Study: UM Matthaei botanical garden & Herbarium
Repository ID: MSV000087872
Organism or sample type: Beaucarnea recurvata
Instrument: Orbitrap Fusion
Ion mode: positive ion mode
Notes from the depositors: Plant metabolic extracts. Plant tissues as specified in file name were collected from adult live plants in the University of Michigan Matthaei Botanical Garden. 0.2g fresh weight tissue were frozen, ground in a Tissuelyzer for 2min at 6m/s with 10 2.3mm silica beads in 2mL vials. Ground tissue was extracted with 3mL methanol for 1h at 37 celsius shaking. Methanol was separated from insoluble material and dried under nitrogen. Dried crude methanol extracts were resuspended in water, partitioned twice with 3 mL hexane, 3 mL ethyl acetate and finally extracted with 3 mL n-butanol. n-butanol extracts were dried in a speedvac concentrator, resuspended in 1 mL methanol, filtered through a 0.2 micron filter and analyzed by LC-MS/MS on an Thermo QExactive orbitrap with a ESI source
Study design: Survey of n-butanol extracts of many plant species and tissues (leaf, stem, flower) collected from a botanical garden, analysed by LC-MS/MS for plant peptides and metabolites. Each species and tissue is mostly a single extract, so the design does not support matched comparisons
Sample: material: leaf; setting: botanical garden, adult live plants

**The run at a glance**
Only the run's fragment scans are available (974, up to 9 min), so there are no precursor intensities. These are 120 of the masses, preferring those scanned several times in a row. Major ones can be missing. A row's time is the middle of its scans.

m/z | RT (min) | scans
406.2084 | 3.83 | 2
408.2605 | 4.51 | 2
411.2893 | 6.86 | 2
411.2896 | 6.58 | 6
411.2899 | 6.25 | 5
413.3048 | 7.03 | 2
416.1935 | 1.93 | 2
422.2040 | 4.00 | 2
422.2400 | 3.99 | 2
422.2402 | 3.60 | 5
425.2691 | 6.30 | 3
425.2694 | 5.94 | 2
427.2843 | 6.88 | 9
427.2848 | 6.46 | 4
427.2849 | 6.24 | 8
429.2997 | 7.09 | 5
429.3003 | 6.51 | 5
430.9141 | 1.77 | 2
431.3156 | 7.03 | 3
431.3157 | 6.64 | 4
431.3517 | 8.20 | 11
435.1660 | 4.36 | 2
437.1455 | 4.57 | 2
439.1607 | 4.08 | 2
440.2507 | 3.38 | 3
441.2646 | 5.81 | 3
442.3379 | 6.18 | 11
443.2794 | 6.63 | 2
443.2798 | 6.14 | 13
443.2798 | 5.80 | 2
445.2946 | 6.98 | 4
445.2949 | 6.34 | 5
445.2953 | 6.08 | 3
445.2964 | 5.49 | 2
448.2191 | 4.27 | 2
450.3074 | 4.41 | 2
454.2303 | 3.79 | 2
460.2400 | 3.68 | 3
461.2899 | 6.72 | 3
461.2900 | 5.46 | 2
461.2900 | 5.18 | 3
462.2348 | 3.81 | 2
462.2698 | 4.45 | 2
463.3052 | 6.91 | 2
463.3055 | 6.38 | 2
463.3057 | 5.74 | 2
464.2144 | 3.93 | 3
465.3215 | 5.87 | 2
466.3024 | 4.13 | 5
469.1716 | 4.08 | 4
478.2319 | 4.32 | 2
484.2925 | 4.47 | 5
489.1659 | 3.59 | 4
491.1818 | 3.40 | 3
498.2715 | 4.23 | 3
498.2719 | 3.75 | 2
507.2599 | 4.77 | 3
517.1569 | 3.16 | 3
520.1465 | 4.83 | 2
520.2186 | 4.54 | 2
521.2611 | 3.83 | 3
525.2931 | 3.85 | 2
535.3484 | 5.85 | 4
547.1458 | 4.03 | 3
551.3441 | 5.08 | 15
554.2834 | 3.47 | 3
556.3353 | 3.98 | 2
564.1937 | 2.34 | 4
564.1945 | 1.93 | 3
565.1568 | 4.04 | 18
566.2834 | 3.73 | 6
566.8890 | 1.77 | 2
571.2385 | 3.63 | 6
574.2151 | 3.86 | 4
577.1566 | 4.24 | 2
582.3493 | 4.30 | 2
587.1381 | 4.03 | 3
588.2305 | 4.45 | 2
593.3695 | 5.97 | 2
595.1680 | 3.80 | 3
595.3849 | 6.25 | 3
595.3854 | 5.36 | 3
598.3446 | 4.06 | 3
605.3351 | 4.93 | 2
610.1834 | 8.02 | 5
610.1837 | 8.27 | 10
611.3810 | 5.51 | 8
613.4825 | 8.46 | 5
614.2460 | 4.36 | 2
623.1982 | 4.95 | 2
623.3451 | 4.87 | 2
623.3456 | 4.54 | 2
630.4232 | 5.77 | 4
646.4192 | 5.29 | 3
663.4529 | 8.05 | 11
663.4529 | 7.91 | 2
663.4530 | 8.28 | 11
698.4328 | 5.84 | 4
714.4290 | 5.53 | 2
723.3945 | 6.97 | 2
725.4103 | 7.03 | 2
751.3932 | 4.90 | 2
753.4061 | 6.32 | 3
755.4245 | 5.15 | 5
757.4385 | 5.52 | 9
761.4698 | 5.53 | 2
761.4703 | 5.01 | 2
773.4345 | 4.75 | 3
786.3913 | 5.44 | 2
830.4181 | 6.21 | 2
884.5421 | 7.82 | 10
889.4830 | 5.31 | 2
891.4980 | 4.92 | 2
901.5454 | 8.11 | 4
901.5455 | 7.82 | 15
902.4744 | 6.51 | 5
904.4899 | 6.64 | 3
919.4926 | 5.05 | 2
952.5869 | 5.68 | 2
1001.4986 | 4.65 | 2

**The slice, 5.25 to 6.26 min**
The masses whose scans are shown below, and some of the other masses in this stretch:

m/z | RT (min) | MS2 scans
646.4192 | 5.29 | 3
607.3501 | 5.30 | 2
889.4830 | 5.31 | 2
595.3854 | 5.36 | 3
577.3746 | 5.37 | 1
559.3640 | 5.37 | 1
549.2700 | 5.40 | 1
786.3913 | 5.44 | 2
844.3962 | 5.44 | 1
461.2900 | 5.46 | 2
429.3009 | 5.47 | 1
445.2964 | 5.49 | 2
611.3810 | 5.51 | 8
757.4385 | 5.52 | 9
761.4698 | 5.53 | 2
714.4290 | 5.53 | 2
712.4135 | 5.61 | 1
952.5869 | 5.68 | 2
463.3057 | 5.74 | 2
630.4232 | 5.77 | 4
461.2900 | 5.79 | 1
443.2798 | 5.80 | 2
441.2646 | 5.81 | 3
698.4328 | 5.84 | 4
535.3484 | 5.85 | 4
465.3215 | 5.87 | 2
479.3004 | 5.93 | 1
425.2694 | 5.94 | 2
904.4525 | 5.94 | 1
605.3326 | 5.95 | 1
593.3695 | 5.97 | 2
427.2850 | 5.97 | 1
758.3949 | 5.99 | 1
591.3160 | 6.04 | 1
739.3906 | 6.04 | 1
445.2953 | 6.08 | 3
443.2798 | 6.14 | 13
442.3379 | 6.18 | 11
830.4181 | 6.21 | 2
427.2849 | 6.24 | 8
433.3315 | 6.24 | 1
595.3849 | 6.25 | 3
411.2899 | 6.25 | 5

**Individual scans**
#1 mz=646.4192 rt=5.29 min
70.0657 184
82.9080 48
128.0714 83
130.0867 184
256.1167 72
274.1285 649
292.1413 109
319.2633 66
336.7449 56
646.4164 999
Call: Small ions: 130.0867 C6H12NO2+, 128.0714 C6H10NO2+, 70.0657 C4H8N+. No formula scored well. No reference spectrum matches.

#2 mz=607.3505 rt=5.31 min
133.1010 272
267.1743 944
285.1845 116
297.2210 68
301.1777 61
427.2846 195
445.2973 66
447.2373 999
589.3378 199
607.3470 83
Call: Ion C33H51O10+, likely [M+H]+ of C33H50O10; structure open. Class: Steroids and steroid derivatives.
Annotated peaks:
133.1010 C10H13+
267.1743 C19H23O+
285.1845 C19H25O2+
297.2210 C21H29O+
427.2846 C27H39O4+
445.2973 C27H41O5+
447.2373 C25H35O7+
589.3378 C33H49O9+
607.3470 precursor

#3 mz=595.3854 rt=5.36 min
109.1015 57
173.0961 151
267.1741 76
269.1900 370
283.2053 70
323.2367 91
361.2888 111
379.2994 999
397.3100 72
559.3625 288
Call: Ion C33H55O9+, likely [M+H]+ of C33H54O9; structure open. Some main peaks are unassigned, so the spectrum may be mixed.

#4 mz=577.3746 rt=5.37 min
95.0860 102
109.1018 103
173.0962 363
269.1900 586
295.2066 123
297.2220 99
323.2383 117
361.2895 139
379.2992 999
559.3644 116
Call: Comes out with scan 3, and together they fit one molecule, C33H54O9, as [M+H]+ there and [M+H-H2O]+ here. So this ion is probably C33H53O8+.
Annotated peaks:
95.0860 C7H11+
109.1018 C8H13+
173.0962 C12H13O+
269.1900 C19H25O+
295.2066 C21H27O+
297.2220 C21H29O+
323.2383 C23H31O+
379.2992 C27H39O+
559.3644 C33H51O7+

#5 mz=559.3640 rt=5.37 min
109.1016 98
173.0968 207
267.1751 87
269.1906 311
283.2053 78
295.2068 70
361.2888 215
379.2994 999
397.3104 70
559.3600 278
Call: Comes out with scan 3, and the two masses fit one molecule, C33H54O9, as [M+H]+ there and [M+H-2H2O]+ here. So this ion is probably C33H51O7+.
Annotated peaks:
109.1016 C8H13+
173.0968 C12H13O+
267.1751 C19H23O+
269.1906 C19H25O+
283.2053 C20H27O+
295.2068 C21H27O+
361.2888 C27H37+
379.2994 C27H39O+
397.3104 C27H41O2+
559.3600 precursor

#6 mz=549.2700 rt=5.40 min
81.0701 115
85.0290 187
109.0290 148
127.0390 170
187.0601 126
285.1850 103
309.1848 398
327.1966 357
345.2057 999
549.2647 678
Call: Candidate ion formulas, none certain: C29H41O10+ 0.78. The first would be C29H40O10 as [M+H]+. Under C29H41O10+: fragment formulas: 345.2057 C21H29O4+, 327.1966 C21H27O3+, 309.1848 C21H25O2+, 285.1850 C19H25O2+, 187.0601 C8H11O5+, 127.0390 C6H7O3+, 109.0290 C6H5O2+, 85.0290 C4H5O2+, 81.0701 C6H9+. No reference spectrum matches.

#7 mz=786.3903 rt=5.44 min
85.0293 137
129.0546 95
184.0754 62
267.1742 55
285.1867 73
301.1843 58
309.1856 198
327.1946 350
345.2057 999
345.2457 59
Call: Tentative composition C38H60NO16+.
Annotated peaks:
85.0293 C4H5O2+
129.0546 C6H9O3+
184.0754 C12H10NO+
267.1742 C19H23O+
285.1867 C19H25O2+
309.1856 C21H25O2+
327.1946 C21H27O3+
345.2057 C21H29O4+

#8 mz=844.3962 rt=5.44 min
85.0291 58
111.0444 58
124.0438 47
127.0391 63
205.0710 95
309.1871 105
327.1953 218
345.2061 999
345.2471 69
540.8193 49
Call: Tentative composition C40H62NO18+.
Annotated peaks:
85.0291 C4H5O2+
111.0444 C6H7O2+
127.0391 C6H7O3+
205.0710 C8H13O6+
327.1953 C21H27O3+
345.2061 C21H29O4+

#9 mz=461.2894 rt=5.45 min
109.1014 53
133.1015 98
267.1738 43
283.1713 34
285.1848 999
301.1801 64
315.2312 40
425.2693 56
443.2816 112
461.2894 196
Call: The ion is C27H41O6+.
Annotated peaks:
109.1014 C8H13+
133.1015 C10H13+
267.1738 C19H23O+
285.1848 C19H25O2+
301.1801 C19H25O3+
315.2312 C21H31O2+
425.2693 C27H37O4+
443.2816 C27H39O5+
461.2894 precursor

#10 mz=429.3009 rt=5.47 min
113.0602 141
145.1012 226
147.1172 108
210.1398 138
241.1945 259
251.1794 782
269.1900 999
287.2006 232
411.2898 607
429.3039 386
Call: The ion is C27H41O4+. Class: Steroids and steroid derivatives.
Annotated peaks:
113.0602 C6H9O2+
145.1012 C11H13+
147.1172 C11H15+
210.1398 C16H18+•
241.1945 C18H25+
251.1794 C19H23+
269.1900 C19H25O+
287.2006 C19H27O2+
411.2898 C27H39O3+
429.3039 precursor

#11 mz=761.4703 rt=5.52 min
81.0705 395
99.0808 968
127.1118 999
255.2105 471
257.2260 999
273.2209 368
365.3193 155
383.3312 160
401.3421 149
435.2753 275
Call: Small ions: 127.1118 C8H15O+, 99.0808 C6H11O+, 81.0705 C6H9+. No formula scored well. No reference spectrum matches.

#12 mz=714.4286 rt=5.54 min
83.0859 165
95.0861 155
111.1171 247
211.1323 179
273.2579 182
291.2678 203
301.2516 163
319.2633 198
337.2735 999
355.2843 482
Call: Small ions: 111.1171 C8H15+, 95.0861 C7H11+, 83.0859 C6H11+. Candidate ion formulas, none certain: C33H64NO15+ 0.20. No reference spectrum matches.

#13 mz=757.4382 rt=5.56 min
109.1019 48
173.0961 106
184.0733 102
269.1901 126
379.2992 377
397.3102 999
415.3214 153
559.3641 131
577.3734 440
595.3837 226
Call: Ion C39H65O14+, likely [M+H]+ of C39H64O14; structure open. Class: Steroids and steroid derivatives.
Annotated peaks:
109.1019 C8H13+
173.0961 C12H13O+
269.1901 C19H25O+
379.2992 C27H39O+
397.3102 C27H41O2+
415.3214 C27H43O3+
559.3641 C33H51O7+
577.3734 C33H53O8+
595.3837 C33H55O9+

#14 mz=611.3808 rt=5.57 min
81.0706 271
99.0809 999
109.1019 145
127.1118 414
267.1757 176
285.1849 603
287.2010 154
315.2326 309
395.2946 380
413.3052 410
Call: The ion is C33H55O10+. Class: Steroids and steroid derivatives.
Annotated peaks:
81.0706 C6H9+
99.0809 C6H11O+
109.1019 C8H13+
127.1118 C8H15O+
267.1757 C19H23O+
285.1849 C19H25O2+
287.2010 C19H27O2+
315.2326 C21H31O2+
413.3052 C27H41O3+

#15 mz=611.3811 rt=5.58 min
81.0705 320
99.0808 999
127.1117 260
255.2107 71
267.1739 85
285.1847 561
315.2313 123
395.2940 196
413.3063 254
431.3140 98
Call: The ion is C33H55O10+. Class: Steroids and steroid derivatives.
Annotated peaks:
81.0705 C6H9+
99.0808 C6H11O+
127.1117 C8H15O+
255.2107 C19H27+
267.1739 C19H23O+
285.1847 C19H25O2+
315.2313 C21H31O2+
413.3063 C27H41O3+
431.3140 C27H43O4+

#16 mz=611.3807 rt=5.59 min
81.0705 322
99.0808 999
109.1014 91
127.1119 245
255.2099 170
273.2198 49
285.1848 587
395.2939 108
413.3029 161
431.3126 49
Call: The ion is C33H55O10+. Class: Steroids and steroid derivatives.
Annotated peaks:
81.0705 C6H9+
99.0808 C6H11O+
109.1014 C8H13+
127.1119 C8H15O+
255.2099 C19H27+
285.1848 C19H25O2+

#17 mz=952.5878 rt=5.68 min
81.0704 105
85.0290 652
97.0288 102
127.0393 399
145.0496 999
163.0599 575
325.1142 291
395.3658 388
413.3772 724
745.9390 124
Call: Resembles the [M+NH4]+ spectrum of Mogroside III-A1 (CC(CCC(OC1OC(COC2OC(CO)C(O)C(O)C2O)C(O)C(O)C1OC1OC(CO)C(O)C(O)C1O)C(C)(C)O)C1CCC2(C)C3CC=C4C(CCC(O)C4(C)C)C3(C)C(O)CC12C, m/z 980.5789); the precursor differs by -CO. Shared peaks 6, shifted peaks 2. Formula C47H82O18, [M+NH4]+. The link is tentative.
Annotated peaks:
85.0290 C4H5O2+
97.0288 C5H5O2+
127.0393 C6H7O3+
145.0496 C6H9O4+
163.0599 C6H11O5+
325.1142 C12H21O10+
395.3658 C29H47+
413.3772 C29H49O+

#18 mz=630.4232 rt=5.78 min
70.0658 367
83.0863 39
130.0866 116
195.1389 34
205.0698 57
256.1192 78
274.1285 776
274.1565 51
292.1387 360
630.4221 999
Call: Small ions: 130.0866 C6H12NO2+, 70.0658 C4H8N+. Candidate ion formulas, none certain: C33H60NO10+ 0.24. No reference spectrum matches.

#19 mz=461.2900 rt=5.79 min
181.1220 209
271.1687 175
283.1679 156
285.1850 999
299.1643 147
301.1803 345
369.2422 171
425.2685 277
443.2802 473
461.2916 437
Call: The ion is C27H41O6+. Class: Steroids and steroid derivatives.
Annotated peaks:
181.1220 C11H17O2+
271.1687 C18H23O2+
285.1850 C19H25O2+
299.1643 C19H23O3+
301.1803 C19H25O3+
369.2422 C24H33O3+
425.2685 C27H37O4+
443.2802 C27H39O5+
461.2916 precursor

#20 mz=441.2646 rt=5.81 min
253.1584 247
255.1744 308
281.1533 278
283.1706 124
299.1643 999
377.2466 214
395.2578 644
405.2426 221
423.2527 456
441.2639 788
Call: The ion is C27H37O5+.
Annotated peaks:
253.1584 C18H21O+
255.1744 C18H23O+
281.1533 C19H21O2+
283.1706 C19H23O2+
299.1643 C19H23O3+
377.2466 C26H33O2+
395.2578 C26H35O3+
405.2426 C27H33O3+
423.2527 C27H35O4+
441.2639 precursor

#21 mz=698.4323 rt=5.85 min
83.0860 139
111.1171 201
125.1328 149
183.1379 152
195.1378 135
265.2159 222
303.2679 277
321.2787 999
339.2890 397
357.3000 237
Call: Candidate ion formulas, none certain: C33H64NO14+ 0.63. The first would be C33H60O14 as [M+NH4]+. Under C33H64NO14+: assigned ions: 357.3000 C21H41O4+, 339.2890 C21H39O3+, 321.2787 C21H37O2+, 303.2679 C21H35O+, 265.2159 C17H29O2+, 195.1378 C12H19O2+, 183.1379 C11H19O2+, 125.1328 C9H17+, 111.1171 C8H15+, 83.0860 C6H11+. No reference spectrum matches.

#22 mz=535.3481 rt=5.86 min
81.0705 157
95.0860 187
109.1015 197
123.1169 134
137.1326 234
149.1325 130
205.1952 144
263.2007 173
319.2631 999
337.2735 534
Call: Small ions: 149.1325 C11H17+, 137.1326 C10H17+, 123.1169 C9H15+, 109.1015 C8H13+, 95.0860 C7H11+, 81.0705 C6H9+. Candidate ion formulas, none certain: C28H47N4O6+ 0.13. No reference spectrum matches.

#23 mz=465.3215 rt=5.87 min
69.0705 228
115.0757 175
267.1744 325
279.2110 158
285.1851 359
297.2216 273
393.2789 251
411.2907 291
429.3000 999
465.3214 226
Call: Ion C27H45O6+, likely [M+H]+ of C27H44O6; structure open. Class: Steroids and steroid derivatives.
Annotated peaks:
69.0705 C5H9+
115.0757 C6H11O2+
393.2789 C27H37O2+
411.2907 C27H39O3+
429.3000 C27H41O4+
465.3214 precursor
Chance of each structure for C27H44O6 [M+H]+:
CC(C(O)CCC(C)(O)CO)C1CCC2(O)C3=CC(=O)C4CC(O)CCC4(C)C3CCC12C (in silico) 0.05
Alliogenin, CC1CCC2(OC1)OC1CC3C4CC(O)C5(O)CC(O)C(O)CC5(C)C4CCC3(C)C1C2C 0.05
other 0.90

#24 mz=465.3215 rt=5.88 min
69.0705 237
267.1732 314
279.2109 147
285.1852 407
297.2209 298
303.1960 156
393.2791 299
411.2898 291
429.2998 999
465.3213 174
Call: Ion C27H45O6+, likely [M+H]+ of C27H44O6; structure open. Class: Steroids and steroid derivatives.
Annotated peaks:
69.0705 C5H9+
303.1960 C19H27O3+
393.2791 C27H37O2+
411.2898 C27H39O3+
429.2998 C27H41O4+
465.3213 precursor
Chance of each structure for C27H44O6 [M+H]+:
CC(C(O)CCC(C)(O)CO)C1CCC2(O)C3=CC(=O)C4CC(O)CCC4(C)C3CCC12C (in silico) 0.05
Alliogenin, CC1CCC2(OC1)OC1CC3C4CC(O)C5(O)CC(O)C(O)CC5(C)C4CCC3(C)C1C2C 0.05
other 0.90

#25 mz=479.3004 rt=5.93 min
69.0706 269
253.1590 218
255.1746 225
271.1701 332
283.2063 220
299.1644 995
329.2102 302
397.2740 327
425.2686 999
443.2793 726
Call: Ion C27H43O7+, likely [M+H]+ of C27H42O7; structure open. Class: Steroids and steroid derivatives.
Annotated peaks:
69.0706 C5H9+
253.1590 C18H21O+
255.1746 C18H23O+
271.1701 C18H23O2+
283.2063 C20H27O+
329.2102 C21H29O3+
397.2740 C26H37O3+
425.2686 C27H37O4+
443.2793 C27H39O5+

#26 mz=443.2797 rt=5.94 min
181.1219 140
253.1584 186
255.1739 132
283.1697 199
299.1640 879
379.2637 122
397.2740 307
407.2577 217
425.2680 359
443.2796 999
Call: The ion is C27H39O5+.
Annotated peaks:
181.1219 C11H17O2+
253.1584 C18H21O+
255.1739 C18H23O+
283.1697 C19H23O2+
299.1640 C19H23O3+
379.2637 C26H35O2+
397.2740 C26H37O3+
407.2577 C27H35O3+
425.2680 C27H37O4+
443.2796 precursor

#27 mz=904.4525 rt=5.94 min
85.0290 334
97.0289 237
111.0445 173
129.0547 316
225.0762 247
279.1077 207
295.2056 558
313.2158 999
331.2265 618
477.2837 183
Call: Tentative composition C43H70NO19+.
Annotated peaks:
85.0290 C4H5O2+
97.0289 C5H5O2+
111.0445 C6H7O2+
129.0547 C6H9O3+
225.0762 C11H13O5+
279.1077 C11H19O8+
295.2056 C21H27O+
313.2158 C21H29O2+
331.2265 C21H31O3+
477.2837 C27H41O7+

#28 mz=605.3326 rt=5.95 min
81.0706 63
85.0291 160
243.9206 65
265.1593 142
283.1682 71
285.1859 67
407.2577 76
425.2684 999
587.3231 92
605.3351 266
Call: Tentative composition C33H49O10+.
Annotated peaks:
81.0706 C6H9+
85.0291 C4H5O2+
265.1593 C19H21O+
283.1682 C19H23O2+
285.1859 C19H25O2+
407.2577 C27H35O3+
425.2684 C27H37O4+
587.3231 C33H47O9+
605.3351 precursor

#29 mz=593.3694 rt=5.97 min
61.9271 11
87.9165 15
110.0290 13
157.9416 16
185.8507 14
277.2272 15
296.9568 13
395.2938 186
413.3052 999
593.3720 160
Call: Tentative composition C33H53O9+.
Annotated peaks:
395.2938 C27H39O2+
413.3052 C27H41O3+
593.3720 precursor

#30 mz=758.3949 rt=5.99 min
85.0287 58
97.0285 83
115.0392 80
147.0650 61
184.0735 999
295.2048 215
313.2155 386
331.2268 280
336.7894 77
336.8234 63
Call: Small ions: 115.0392 C5H7O3+, 97.0285 C5H5O2+, 85.0287 C4H5O2+. No formula scored well. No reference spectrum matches.

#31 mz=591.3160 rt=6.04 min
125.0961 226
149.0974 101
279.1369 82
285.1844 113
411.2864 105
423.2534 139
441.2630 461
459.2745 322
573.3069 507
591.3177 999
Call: Tentative composition C32H47O10+.
Annotated peaks:
125.0961 C8H13O+
279.1369 C19H19O2+
285.1844 C19H25O2+
423.2534 C27H35O4+
441.2630 C27H37O5+
459.2745 C27H39O6+
573.3069 C32H45O9+
591.3177 precursor

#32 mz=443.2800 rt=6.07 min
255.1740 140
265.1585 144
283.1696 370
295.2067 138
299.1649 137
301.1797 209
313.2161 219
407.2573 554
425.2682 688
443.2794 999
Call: The ion is C27H39O5+.
Annotated peaks:
255.1740 C18H23O+
265.1585 C19H21O+
283.1696 C19H23O2+
295.2067 C21H27O+
299.1649 C19H23O3+
301.1797 C19H25O3+
313.2161 C21H29O2+
407.2573 C27H35O3+
425.2682 C27H37O4+
443.2794 precursor

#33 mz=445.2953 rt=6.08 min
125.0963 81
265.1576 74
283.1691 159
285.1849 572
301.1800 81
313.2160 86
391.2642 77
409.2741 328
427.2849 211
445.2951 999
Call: The ion is C27H41O5+.
Annotated peaks:
125.0963 C8H13O+
283.1691 C19H23O2+
285.1849 C19H25O2+
301.1800 C19H25O3+
313.2160 C21H29O2+
391.2642 C27H35O2+
409.2741 C27H37O3+
427.2849 C27H39O4+
445.2951 precursor

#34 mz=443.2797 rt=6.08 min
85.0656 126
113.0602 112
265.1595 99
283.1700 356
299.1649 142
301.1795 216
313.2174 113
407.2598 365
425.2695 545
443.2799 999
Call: The ion is C27H39O5+.
Annotated peaks:
85.0656 C5H9O+
113.0602 C6H9O2+
265.1595 C19H21O+
283.1700 C19H23O2+
299.1649 C19H23O3+
301.1795 C19H25O3+
313.2174 C21H29O2+
407.2598 C27H35O3+
425.2695 C27H37O4+
443.2799 precursor

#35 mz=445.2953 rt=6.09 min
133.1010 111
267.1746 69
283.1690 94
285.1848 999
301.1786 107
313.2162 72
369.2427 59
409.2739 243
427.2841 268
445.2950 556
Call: The ion is C27H41O5+.
Annotated peaks:
133.1010 C10H13+
267.1746 C19H23O+
283.1690 C19H23O2+
285.1848 C19H25O2+
301.1786 C19H25O3+
313.2162 C21H29O2+
369.2427 C24H33O3+
409.2739 C27H37O3+
427.2841 C27H39O4+
445.2950 precursor

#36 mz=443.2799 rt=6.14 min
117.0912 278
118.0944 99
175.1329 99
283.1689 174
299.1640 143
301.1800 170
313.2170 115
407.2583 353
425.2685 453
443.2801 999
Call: The ion is C27H39O5+.
Annotated peaks:
117.0912 C6H13O2+
175.1329 C9H19O3+
283.1689 C19H23O2+
299.1640 C19H23O3+
301.1800 C19H25O3+
313.2170 C21H29O2+
407.2583 C27H35O3+
425.2685 C27H37O4+
443.2801 precursor

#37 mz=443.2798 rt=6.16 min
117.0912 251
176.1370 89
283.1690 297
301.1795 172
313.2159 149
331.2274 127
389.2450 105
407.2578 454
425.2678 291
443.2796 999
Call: The ion is C27H39O5+.
Annotated peaks:
117.0912 C6H13O2+
283.1690 C19H23O2+
301.1795 C19H25O3+
313.2159 C21H29O2+
331.2274 C21H31O3+
407.2578 C27H35O3+
425.2678 C27H37O4+
443.2796 precursor

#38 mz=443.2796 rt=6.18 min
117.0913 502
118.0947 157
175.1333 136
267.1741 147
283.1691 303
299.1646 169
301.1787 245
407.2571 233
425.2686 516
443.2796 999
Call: The ion is C27H39O5+.
Annotated peaks:
117.0913 C6H13O2+
175.1333 C9H19O3+
267.1741 C19H23O+
283.1691 C19H23O2+
299.1646 C19H23O3+
301.1787 C19H25O3+
407.2571 C27H35O3+
425.2686 C27H37O4+
443.2796 precursor

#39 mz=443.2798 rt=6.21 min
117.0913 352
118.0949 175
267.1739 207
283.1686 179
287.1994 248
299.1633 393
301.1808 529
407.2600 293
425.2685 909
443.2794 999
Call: The ion is C27H39O5+.
Annotated peaks:
117.0913 C6H13O2+
267.1739 C19H23O+
283.1686 C19H23O2+
287.1994 C19H27O2+
299.1633 C19H23O3+
301.1808 C19H25O3+
407.2600 C27H35O3+
425.2685 C27H37O4+
443.2794 precursor

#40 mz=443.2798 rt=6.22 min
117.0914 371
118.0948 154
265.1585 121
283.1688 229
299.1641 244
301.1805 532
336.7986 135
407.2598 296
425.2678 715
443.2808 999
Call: The ion is C27H39O5+.
Annotated peaks:
117.0914 C6H13O2+
265.1585 C19H21O+
283.1688 C19H23O2+
299.1641 C19H23O3+
301.1805 C19H25O3+
407.2598 C27H35O3+
425.2678 C27H37O4+
443.2808 precursor

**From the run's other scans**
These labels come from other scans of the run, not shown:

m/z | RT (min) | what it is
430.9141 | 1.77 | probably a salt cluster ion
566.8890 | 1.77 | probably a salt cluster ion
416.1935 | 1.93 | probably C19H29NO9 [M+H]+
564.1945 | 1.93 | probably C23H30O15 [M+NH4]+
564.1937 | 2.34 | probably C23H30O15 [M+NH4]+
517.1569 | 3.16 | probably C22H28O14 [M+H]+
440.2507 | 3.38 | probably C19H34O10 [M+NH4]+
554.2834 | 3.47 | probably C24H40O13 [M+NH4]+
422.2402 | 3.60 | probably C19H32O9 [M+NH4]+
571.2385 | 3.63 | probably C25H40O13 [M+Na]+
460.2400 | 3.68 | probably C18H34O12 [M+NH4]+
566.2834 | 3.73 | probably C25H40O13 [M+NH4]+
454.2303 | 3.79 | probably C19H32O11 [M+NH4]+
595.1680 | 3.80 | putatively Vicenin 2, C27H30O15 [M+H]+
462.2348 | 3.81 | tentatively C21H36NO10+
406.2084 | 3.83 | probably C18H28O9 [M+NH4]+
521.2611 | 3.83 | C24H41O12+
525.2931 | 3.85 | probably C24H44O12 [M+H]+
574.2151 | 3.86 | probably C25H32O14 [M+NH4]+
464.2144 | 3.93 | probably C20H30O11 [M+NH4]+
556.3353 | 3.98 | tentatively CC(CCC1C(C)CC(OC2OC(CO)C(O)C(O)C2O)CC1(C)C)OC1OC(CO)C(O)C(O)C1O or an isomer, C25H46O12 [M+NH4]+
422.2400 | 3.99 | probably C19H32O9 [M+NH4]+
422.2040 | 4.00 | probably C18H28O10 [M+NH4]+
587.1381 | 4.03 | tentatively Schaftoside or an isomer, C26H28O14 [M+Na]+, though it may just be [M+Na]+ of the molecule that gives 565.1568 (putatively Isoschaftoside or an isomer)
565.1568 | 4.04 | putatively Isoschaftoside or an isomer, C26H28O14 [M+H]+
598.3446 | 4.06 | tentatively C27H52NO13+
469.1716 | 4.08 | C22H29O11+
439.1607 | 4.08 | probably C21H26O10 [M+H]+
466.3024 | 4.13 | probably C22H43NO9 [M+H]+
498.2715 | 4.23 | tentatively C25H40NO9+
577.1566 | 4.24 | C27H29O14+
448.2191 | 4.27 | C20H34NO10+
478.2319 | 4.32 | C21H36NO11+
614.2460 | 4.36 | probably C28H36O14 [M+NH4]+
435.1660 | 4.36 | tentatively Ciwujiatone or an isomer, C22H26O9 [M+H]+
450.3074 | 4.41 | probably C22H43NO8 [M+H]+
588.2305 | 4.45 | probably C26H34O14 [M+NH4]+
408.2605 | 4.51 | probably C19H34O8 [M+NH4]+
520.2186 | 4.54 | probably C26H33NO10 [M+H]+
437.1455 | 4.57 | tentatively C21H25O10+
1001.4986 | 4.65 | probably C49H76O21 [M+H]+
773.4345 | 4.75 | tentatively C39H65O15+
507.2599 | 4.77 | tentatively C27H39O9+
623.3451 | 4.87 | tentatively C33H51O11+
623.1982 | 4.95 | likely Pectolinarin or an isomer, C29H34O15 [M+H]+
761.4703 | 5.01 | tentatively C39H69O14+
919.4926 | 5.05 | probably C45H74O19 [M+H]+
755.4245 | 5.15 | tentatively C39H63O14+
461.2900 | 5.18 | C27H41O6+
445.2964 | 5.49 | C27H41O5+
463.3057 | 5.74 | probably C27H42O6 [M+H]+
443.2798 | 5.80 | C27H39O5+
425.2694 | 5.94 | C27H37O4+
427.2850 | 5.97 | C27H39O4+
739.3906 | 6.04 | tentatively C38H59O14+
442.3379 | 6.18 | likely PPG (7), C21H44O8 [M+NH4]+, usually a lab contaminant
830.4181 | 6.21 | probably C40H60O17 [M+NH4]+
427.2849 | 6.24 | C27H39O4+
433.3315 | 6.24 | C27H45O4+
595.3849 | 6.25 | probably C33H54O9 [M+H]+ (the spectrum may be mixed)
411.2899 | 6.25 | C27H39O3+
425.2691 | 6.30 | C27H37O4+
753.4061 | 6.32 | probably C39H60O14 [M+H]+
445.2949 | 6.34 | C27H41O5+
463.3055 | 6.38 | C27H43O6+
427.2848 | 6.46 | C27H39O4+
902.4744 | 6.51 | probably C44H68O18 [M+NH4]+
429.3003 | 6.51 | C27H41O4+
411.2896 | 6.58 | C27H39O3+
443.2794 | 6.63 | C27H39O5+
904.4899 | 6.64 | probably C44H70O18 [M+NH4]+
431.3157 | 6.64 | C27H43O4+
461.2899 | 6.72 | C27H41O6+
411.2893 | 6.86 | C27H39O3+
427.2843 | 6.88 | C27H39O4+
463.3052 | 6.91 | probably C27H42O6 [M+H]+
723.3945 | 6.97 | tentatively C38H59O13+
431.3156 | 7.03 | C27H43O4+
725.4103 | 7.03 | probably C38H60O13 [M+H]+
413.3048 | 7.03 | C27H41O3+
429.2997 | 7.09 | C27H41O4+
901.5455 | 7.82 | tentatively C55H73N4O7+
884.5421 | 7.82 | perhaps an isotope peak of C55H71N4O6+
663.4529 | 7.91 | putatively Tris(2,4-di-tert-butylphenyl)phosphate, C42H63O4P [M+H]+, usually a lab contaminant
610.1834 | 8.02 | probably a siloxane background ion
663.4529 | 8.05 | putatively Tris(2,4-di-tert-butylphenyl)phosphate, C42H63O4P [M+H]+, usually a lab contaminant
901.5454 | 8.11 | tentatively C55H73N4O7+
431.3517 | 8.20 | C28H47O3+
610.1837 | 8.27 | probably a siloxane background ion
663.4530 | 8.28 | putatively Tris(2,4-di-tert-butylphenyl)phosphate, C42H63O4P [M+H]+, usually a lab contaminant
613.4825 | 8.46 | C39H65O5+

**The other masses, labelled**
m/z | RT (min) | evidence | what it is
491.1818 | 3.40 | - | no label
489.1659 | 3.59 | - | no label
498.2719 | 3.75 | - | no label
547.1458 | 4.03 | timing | probably [M+H-H2O]+ of the molecule that gives 565.1568 (putatively Isoschaftoside or an isomer)
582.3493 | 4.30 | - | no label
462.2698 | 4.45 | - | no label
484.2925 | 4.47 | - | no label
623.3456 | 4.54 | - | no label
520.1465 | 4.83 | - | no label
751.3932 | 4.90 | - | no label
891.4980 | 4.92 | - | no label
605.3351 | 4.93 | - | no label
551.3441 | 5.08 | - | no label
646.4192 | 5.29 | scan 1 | no label
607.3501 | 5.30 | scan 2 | probably C33H50O10 [M+H]+
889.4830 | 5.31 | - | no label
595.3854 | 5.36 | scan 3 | probably C33H54O9 [M+H]+ (the spectrum may be mixed)
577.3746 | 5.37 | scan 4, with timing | probably [M+H-H2O]+ of the molecule that gives 595.3854 (C33H54O9)
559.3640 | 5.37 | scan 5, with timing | probably [M+H-2H2O]+ of the molecule that gives 595.3854 (C33H54O9)
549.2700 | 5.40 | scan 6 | no label
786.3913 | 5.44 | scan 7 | tentatively C38H60NO16+
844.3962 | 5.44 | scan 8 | tentatively C40H62NO18+
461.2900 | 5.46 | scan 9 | C27H41O6+
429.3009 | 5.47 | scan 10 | C27H41O4+
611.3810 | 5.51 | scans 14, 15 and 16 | C33H55O10+
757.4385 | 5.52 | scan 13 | probably C39H64O14 [M+H]+
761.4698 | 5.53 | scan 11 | no label
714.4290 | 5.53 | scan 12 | no label
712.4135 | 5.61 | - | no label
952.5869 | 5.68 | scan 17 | probably C47H82O18 [M+NH4]+
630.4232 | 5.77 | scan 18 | no label
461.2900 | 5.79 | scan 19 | C27H41O6+
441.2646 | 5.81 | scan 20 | C27H37O5+
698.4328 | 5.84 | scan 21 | no label
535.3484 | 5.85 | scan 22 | no label
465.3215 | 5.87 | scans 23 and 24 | probably C27H44O6 [M+H]+
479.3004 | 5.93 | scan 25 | probably C27H42O7 [M+H]+
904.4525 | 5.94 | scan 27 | tentatively C43H70NO19+
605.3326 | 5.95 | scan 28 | tentatively C33H49O10+
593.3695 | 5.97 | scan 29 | tentatively C33H53O9+
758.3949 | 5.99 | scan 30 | no label
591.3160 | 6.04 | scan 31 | tentatively C32H47O10+
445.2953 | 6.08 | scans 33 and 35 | C27H41O5+
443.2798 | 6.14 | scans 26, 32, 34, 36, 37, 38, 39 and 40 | C27H39O5+
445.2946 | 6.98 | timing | probably [M+H-H2O]+ of the molecule that gives 463.3052 (C27H42O6)

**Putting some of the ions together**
- At 4.04 min, 2 masses probably come from one molecule, putatively Isoschaftoside or an isomer (C26H28O14): 565.1568 [M+H]+ and 547.1458 [M+H-H2O]+.
- At 5.36 min, 3 masses probably come from one molecule, C33H54O9: 595.3854 [M+H]+, 577.3746 [M+H-H2O]+ and 559.3640 [M+H-2H2O]+.
- At 6.91 min, 2 masses probably come from one molecule, C27H42O6: 463.3052 [M+H]+ and 445.2946 [M+H-H2O]+.